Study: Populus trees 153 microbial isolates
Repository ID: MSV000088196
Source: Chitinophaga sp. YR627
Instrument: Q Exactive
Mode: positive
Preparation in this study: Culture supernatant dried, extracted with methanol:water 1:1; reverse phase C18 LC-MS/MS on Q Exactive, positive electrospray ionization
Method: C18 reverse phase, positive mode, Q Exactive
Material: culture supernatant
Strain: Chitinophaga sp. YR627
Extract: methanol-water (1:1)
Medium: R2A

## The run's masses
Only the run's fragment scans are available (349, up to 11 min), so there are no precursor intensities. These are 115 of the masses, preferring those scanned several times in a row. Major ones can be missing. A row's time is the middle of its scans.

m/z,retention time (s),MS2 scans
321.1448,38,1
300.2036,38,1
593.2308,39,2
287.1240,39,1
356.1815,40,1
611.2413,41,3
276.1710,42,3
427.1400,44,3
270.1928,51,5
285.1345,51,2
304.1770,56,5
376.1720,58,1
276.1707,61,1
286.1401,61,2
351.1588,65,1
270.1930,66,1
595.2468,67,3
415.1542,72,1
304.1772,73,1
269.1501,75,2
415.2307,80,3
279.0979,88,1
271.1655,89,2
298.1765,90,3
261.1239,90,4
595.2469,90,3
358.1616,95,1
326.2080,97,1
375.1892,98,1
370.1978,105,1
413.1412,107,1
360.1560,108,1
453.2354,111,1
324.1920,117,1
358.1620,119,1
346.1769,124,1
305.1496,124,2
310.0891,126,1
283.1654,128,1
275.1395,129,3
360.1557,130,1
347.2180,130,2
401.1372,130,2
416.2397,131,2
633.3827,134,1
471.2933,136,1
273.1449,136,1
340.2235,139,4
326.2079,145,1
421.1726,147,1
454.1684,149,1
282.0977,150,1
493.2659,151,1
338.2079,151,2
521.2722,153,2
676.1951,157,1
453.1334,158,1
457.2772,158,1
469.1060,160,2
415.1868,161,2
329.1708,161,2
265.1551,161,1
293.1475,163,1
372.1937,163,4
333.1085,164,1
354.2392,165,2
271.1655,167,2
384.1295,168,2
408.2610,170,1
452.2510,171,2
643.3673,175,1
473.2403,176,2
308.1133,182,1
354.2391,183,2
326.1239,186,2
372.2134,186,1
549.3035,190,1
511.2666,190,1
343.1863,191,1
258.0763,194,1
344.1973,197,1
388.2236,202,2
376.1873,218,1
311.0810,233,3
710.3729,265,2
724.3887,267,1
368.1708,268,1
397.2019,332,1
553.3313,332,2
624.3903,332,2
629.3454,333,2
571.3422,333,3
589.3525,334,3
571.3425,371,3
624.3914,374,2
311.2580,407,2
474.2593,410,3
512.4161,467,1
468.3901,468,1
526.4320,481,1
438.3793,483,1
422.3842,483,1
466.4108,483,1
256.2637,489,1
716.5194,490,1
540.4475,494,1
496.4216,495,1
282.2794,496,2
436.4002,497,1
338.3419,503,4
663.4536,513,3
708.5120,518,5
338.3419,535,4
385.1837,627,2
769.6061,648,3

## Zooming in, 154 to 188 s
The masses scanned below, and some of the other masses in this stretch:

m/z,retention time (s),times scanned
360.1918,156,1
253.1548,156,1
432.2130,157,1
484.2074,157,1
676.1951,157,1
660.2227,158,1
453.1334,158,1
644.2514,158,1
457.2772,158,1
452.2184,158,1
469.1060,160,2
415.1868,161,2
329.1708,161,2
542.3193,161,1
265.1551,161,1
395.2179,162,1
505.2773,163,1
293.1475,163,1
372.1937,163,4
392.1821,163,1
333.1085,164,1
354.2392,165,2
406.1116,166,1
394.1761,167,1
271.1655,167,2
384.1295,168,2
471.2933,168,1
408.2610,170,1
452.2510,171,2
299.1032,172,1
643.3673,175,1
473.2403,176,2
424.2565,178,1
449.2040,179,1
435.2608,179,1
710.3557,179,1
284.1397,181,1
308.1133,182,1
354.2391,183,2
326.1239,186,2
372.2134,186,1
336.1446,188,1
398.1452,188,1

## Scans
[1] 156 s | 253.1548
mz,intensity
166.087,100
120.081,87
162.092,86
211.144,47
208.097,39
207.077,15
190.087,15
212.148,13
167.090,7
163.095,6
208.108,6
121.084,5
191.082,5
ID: C13H21N2O3+; most likely C13H17NO3 as [M+NH4]+. No structure assigned.
Peak formulas, by exact mass: m/z 211.144 C11H19N2O2+ | m/z 208.097 C11H14NO3+ | m/z 191.082 C10H11N2O2+ | m/z 190.087 C11H12NO2+ | m/z 166.087 C9H12NO2+ | m/z 162.092 C10H12NO+ | m/z 120.081 C8H10N+
Chance of each structure for C13H17NO3 [M+NH4]+: Phe-C4:0, CCCC(=O)NC(Cc1ccccc1)C(=O)O 0.05 | ethyl 2-acetamido-3-phenylpropanoate, CCOC(=O)C(Cc1ccccc1)NC(C)=O 0.05 | not listed 0.90

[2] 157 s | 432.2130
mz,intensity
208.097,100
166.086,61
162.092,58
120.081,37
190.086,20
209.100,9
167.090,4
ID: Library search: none. Formula candidates: C22H30N3O6+ 0.71. Top candidate: [M+H]+ of C22H29N3O6. Under C22H30N3O6+: assigned ions: 208.097 C11H14NO3+, 190.086 C11H12NO2+, 166.086 C9H12NO2+, 162.092 C10H12NO+, 120.081 C8H10N+.

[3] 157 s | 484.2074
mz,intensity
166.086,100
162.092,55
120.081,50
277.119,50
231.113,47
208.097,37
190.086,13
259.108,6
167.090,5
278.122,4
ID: C25H30N3O7+; most likely C25H29N3O7 as [M+H]+. No structure assigned. Class: Carboxylic acids and derivatives.
Peak formulas, by exact mass: m/z 277.119 C14H17N2O4+ | m/z 259.108 C14H15N2O3+ | m/z 231.113 C13H15N2O2+ | m/z 208.097 C11H14NO3+ | m/z 190.086 C11H12NO2+ | m/z 166.086 C9H12NO2+ | m/z 162.092 C10H12NO+ | m/z 120.081 C8H10N+

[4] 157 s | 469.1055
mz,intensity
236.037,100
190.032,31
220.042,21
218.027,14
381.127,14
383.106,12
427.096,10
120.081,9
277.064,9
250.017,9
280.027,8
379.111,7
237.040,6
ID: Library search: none. Formula candidates: C23H21N2O7S+ 0.13. Mass differences fit C3H2O3 to 383.106. Small ions: 120.081 C8H10N+.

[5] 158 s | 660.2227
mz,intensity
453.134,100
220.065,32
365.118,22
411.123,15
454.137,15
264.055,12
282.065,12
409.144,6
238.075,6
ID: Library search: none. Formula candidates: C31H38N3O11S+ 0.13.

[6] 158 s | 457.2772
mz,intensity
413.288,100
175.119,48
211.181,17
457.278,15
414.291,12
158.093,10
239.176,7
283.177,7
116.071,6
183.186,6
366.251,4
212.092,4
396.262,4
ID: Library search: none. Formula candidates: C20H37N6O6+ 0.26. Mass differences fit CO2 to 413.288. Small ions: 158.093 C6H12N3O2+, 116.071 C5H10NO2+.

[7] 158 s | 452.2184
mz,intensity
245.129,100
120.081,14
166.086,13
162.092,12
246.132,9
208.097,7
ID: Ion formula probably C25H30N3O5+.
Peak formulas, by exact mass: m/z 245.129 C14H17N2O2+ | m/z 208.097 C11H14NO3+ | m/z 166.086 C9H12NO2+ | m/z 162.092 C10H12NO+ | m/z 120.081 C8H10N+

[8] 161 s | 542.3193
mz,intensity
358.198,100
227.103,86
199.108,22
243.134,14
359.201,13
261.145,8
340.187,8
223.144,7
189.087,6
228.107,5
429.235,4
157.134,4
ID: C25H44N5O8+; most likely C25H43N5O8 as [M+H]+. No structure assigned. Class: Polypeptides.
Peak formulas, by exact mass: m/z 429.235 C19H33N4O7+ | m/z 358.198 C16H28N3O6+ | m/z 340.187 C16H26N3O5+ | m/z 261.145 C11H21N2O5+ | m/z 243.134 C11H19N2O4+ | m/z 227.103 C10H15N2O4+ | m/z 223.144 C12H19N2O2+ | m/z 199.108 C9H15N2O3+ | m/z 189.087 C7H13N2O4+ | m/z 157.134 C8H17N2O+

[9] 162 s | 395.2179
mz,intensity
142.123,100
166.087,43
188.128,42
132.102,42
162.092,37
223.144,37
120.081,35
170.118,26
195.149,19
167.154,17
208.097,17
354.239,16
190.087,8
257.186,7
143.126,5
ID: Ion formula probably C20H31N2O6+.
Peak formulas, by exact mass: m/z 257.186 C13H25N2O3+ | m/z 223.144 C12H19N2O2+ | m/z 208.097 C11H14NO3+ | m/z 195.149 C11H19N2O+ | m/z 190.087 C11H12NO2+ | m/z 188.128 C9H18NO3+ | m/z 170.118 C9H16NO2+ | m/z 167.154 C10H19N2+ | m/z 166.087 C9H12NO2+ | m/z 162.092 C10H12NO+ | m/z 142.123 C8H16NO+ | m/z 132.102 C6H14NO2+ | m/z 120.081 C8H10N+

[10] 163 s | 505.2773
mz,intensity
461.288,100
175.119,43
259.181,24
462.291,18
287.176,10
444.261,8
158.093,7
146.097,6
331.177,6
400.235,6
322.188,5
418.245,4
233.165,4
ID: C24H37N6O6+; most likely C24H36N6O6 as [M+H]+. No structure assigned.
Peak formulas, by exact mass: m/z 461.288 C23H37N6O4+ | m/z 444.261 C23H34N5O4+ | m/z 418.245 C21H32N5O4+ | m/z 400.235 C21H30N5O3+ | m/z 331.177 C17H23N4O3+ | m/z 322.188 C15H24N5O3+ | m/z 287.176 C17H23N2O2+ | m/z 259.181 C16H23N2O+ | m/z 233.165 C14H21N2O+ | m/z 175.119 C6H15N4O2+ | m/z 158.093 C6H12N3O2+ | m/z 146.097 C10H12N+

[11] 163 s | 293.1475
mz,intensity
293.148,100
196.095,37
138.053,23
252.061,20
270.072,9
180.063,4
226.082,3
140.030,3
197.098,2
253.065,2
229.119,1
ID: C13H22N2NaO4+; most likely C13H22N2O4 as [M+Na]+. No structure assigned. Class: Carboxylic acids and derivatives. This ion alone may not settle the call.
Peak formulas, by exact mass: m/z 293.148 C13H22N2NaO4+ precursor | m/z 229.119 C10H17N2O4+ | m/z 196.095 C8H15NNaO3+ | m/z 180.063 C7H11NNaO3+ | m/z 138.053 C5H9NNaO2+

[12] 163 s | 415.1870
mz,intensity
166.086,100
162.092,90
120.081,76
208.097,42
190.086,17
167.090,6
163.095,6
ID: Composition C22H27N2O6+; not identified further. Class: Carboxylic acids and derivatives.
Peak formulas, by exact mass: m/z 208.097 C11H14NO3+ | m/z 190.086 C11H12NO2+ | m/z 166.086 C9H12NO2+ | m/z 162.092 C10H12NO+ | m/z 120.081 C8H10N+

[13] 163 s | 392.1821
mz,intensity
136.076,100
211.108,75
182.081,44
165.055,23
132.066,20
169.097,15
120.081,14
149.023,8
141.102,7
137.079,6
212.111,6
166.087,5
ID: C19H26N3O6+; most likely C19H25N3O6 as [M+H]+. No structure assigned.
Peak formulas, by exact mass: m/z 211.108 C10H15N2O3+ | m/z 182.081 C9H12NO3+ | m/z 169.097 C8H13N2O2+ | m/z 166.087 C9H12NO2+ | m/z 165.055 C9H9O3+ | m/z 149.023 C8H5O3+ | m/z 141.102 C7H13N2O+ | m/z 136.076 C8H10NO+ | m/z 132.066 C5H10NO3+ | m/z 120.081 C8H10N+

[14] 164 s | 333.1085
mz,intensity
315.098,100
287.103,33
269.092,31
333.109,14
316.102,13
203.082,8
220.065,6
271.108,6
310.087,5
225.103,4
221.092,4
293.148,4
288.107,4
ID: C16H17N2O6+; most likely C16H16N2O6 as [M+H]+. No structure assigned.
Peak formulas, by exact mass: m/z 333.109 C16H17N2O6+ precursor | m/z 315.098 C16H15N2O5+ | m/z 287.103 C15H15N2O4+ | m/z 271.108 C15H15N2O3+ | m/z 269.092 C15H13N2O3+ | m/z 225.103 C14H13N2O+ | m/z 221.092 C11H13N2O3+ | m/z 203.082 C11H11N2O2+
Chance of each structure for C16H16N2O6 [M+H]+: O=C(O)CCC(=O)C(=O)NC(Cc1c[nH]c2ccccc12)C(=O)O (in silico) 0.07 | O=C(O)CCC1(C(=O)O)NC(C(=O)O)Cc2c1[nH]c1ccccc21 0.04 | not listed 0.89

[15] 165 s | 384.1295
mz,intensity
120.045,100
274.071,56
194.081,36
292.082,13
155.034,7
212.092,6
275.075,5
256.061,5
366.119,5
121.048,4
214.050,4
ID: Ion formula probably C17H22NO9+.
Peak formulas, by exact mass: m/z 366.119 C17H20NO8+ | m/z 292.082 C14H14NO6+ | m/z 274.071 C14H12NO5+ | m/z 256.061 C14H10NO4+ | m/z 212.092 C10H14NO4+ | m/z 194.081 C10H12NO3+ | m/z 155.034 C7H7O4+ | m/z 120.045 C7H6NO+

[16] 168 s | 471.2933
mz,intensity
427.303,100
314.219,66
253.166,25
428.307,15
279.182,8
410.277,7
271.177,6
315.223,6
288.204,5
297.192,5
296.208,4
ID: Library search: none. No formula scored well. Mass differences fit CO2 to 427.303.

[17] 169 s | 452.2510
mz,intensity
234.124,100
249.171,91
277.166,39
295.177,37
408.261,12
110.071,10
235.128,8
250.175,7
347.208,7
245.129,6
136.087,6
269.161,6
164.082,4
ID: Ion formula probably C21H34N5O6+.
Peak formulas, by exact mass: m/z 408.261 C20H34N5O4+ | m/z 347.208 C18H27N4O3+ | m/z 295.177 C14H23N4O3+ | m/z 277.166 C14H21N4O2+ | m/z 269.161 C12H21N4O3+ | m/z 249.171 C13H21N4O+ | m/z 245.129 C14H17N2O2+ | m/z 234.124 C12H16N3O2+ | m/z 164.082 C8H10N3O+ | m/z 136.087 C7H10N3+ | m/z 110.071 C5H8N3+

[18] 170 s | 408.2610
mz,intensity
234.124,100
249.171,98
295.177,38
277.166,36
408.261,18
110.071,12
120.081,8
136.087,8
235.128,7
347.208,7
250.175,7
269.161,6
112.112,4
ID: C20H34N5O4+; most likely C20H33N5O4 as [M+H]+. No structure assigned.
Peak formulas, by exact mass: m/z 408.261 C20H34N5O4+ precursor | m/z 347.208 C18H27N4O3+ | m/z 295.177 C14H23N4O3+ | m/z 277.166 C14H21N4O2+ | m/z 269.161 C12H21N4O3+ | m/z 249.171 C13H21N4O+ | m/z 234.124 C12H16N3O2+ | m/z 136.087 C7H10N3+ | m/z 120.081 C8H10N+ | m/z 112.112 C7H14N+ | m/z 110.071 C5H8N3+

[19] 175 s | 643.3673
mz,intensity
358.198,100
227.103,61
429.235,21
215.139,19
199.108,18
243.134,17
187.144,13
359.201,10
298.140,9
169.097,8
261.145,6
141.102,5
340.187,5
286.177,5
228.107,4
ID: Ion formula probably C29H51N6O10+. This ion alone may not settle the call.
Peak formulas, by exact mass: m/z 429.235 C19H33N4O7+ | m/z 358.198 C16H28N3O6+ | m/z 340.187 C16H26N3O5+ | m/z 298.140 C13H20N3O5+ | m/z 286.177 C13H24N3O4+ | m/z 261.145 C11H21N2O5+ | m/z 243.134 C11H19N2O4+ | m/z 227.103 C10H15N2O4+ | m/z 215.139 C10H19N2O3+ | m/z 199.108 C9H15N2O3+ | m/z 187.144 C9H19N2O2+ | m/z 169.097 C8H13N2O2+ | m/z 141.102 C7H13N2O+

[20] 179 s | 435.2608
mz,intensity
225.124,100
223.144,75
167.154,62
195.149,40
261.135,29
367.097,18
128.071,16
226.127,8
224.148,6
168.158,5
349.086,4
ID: C22H35N4O5+; most likely C22H34N4O5 as [M+H]+. No structure assigned.
Peak formulas, by exact mass: m/z 261.135 C13H17N4O2+ | m/z 225.124 C11H17N2O3+ | m/z 223.144 C12H19N2O2+ | m/z 195.149 C11H19N2O+ | m/z 167.154 C10H19N2+ | m/z 128.071 C6H10NO2+

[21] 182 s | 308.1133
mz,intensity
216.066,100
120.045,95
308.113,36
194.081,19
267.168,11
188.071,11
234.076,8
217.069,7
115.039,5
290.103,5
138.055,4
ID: C15H18NO6+; most likely C15H17NO6 as [M+H]+. No structure assigned.
Peak formulas, by exact mass: m/z 308.113 C15H18NO6+ precursor | m/z 290.103 C15H16NO5+ | m/z 234.076 C12H12NO4+ | m/z 216.066 C12H10NO3+ | m/z 194.081 C10H12NO3+ | m/z 188.071 C11H10NO2+ | m/z 138.055 C7H8NO2+ | m/z 120.045 C7H6NO+ | m/z 115.039 C5H7O3+

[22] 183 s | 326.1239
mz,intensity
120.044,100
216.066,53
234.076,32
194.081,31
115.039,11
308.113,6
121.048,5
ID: C15H20NO7+; most likely C15H19NO7 as [M+H]+. No structure assigned. Class: Benzene and substituted derivatives.
Peak formulas, by exact mass: m/z 308.113 C15H18NO6+ | m/z 234.076 C12H12NO4+ | m/z 216.066 C12H10NO3+ | m/z 194.081 C10H12NO3+ | m/z 120.044 C7H6NO+ | m/z 115.039 C5H7O3+
Chance of each structure for C15H19NO7 [M+H]+: O=C(O)CCCC(=O)Nc1ccccc1C(=O)OCC(O)CO (in silico) 0.21 | not listed 0.79

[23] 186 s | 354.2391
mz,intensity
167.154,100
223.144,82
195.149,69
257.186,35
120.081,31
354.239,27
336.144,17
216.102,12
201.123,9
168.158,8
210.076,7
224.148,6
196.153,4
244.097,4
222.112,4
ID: C18H32N3O4+; most likely C18H31N3O4 as [M+H]+. No structure assigned.
Peak formulas, by exact mass: m/z 354.239 C18H32N3O4+ precursor | m/z 257.186 C13H25N2O3+ | m/z 223.144 C12H19N2O2+ | m/z 222.112 C12H16NO3+ | m/z 210.076 C10H12NO4+ | m/z 201.123 C9H17N2O3+ | m/z 195.149 C11H19N2O+ | m/z 167.154 C10H19N2+ | m/z 120.081 C8H10N+

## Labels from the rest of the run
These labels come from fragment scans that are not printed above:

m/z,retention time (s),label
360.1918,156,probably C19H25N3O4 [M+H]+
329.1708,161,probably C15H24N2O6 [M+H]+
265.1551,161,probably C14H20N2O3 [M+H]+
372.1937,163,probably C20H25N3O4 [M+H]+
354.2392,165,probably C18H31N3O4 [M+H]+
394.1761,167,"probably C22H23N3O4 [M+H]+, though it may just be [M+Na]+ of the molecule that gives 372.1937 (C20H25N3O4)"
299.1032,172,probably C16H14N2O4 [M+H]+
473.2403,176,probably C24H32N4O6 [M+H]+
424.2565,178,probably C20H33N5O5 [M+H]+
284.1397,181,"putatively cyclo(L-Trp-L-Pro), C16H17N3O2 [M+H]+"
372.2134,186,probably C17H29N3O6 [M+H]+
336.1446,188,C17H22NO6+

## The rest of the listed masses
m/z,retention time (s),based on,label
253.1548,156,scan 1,probably C13H17NO3 [M+NH4]+
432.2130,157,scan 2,unassigned
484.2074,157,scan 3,probably C25H29N3O7 [M+H]+
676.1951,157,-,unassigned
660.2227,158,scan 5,unassigned
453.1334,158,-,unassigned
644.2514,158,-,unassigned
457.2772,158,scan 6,unassigned
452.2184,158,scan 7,tentatively C25H30N3O5+
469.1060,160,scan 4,unassigned
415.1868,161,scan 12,C22H27N2O6+
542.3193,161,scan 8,probably C25H43N5O8 [M+H]+
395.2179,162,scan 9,tentatively C20H31N2O6+
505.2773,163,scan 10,probably C24H36N6O6 [M+H]+
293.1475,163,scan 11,probably C13H22N2O4 [M+Na]+
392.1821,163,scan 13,probably C19H25N3O6 [M+H]+
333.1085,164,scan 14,probably C16H16N2O6 [M+H]+
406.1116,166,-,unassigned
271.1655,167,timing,probably [M+H]+ of the molecule that gives 293.1475 (C13H22N2O4)
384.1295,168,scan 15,tentatively C17H22NO9+
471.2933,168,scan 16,unassigned
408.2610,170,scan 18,probably C20H33N5O4 [M+H]+
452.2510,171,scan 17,tentatively C21H34N5O6+
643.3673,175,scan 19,tentatively C29H51N6O10+
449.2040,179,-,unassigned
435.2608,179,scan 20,probably C22H34N4O5 [M+H]+
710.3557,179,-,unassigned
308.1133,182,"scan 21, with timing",probably [M+H-H2O]+ of the molecule that gives 326.1239 (C15H19NO7)
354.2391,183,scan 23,probably C18H31N3O4 [M+H]+
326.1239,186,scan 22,probably C15H19NO7 [M+H]+
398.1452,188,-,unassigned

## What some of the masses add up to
- At 163 s, 2 masses probably come from one molecule, C13H22N2O4: 293.1475 [M+Na]+ and 271.1655 [M+H]+.
- At 186 s, 2 masses probably come from one molecule, C15H19NO7: 326.1239 [M+H]+ and 308.1133 [M+H-H2O]+.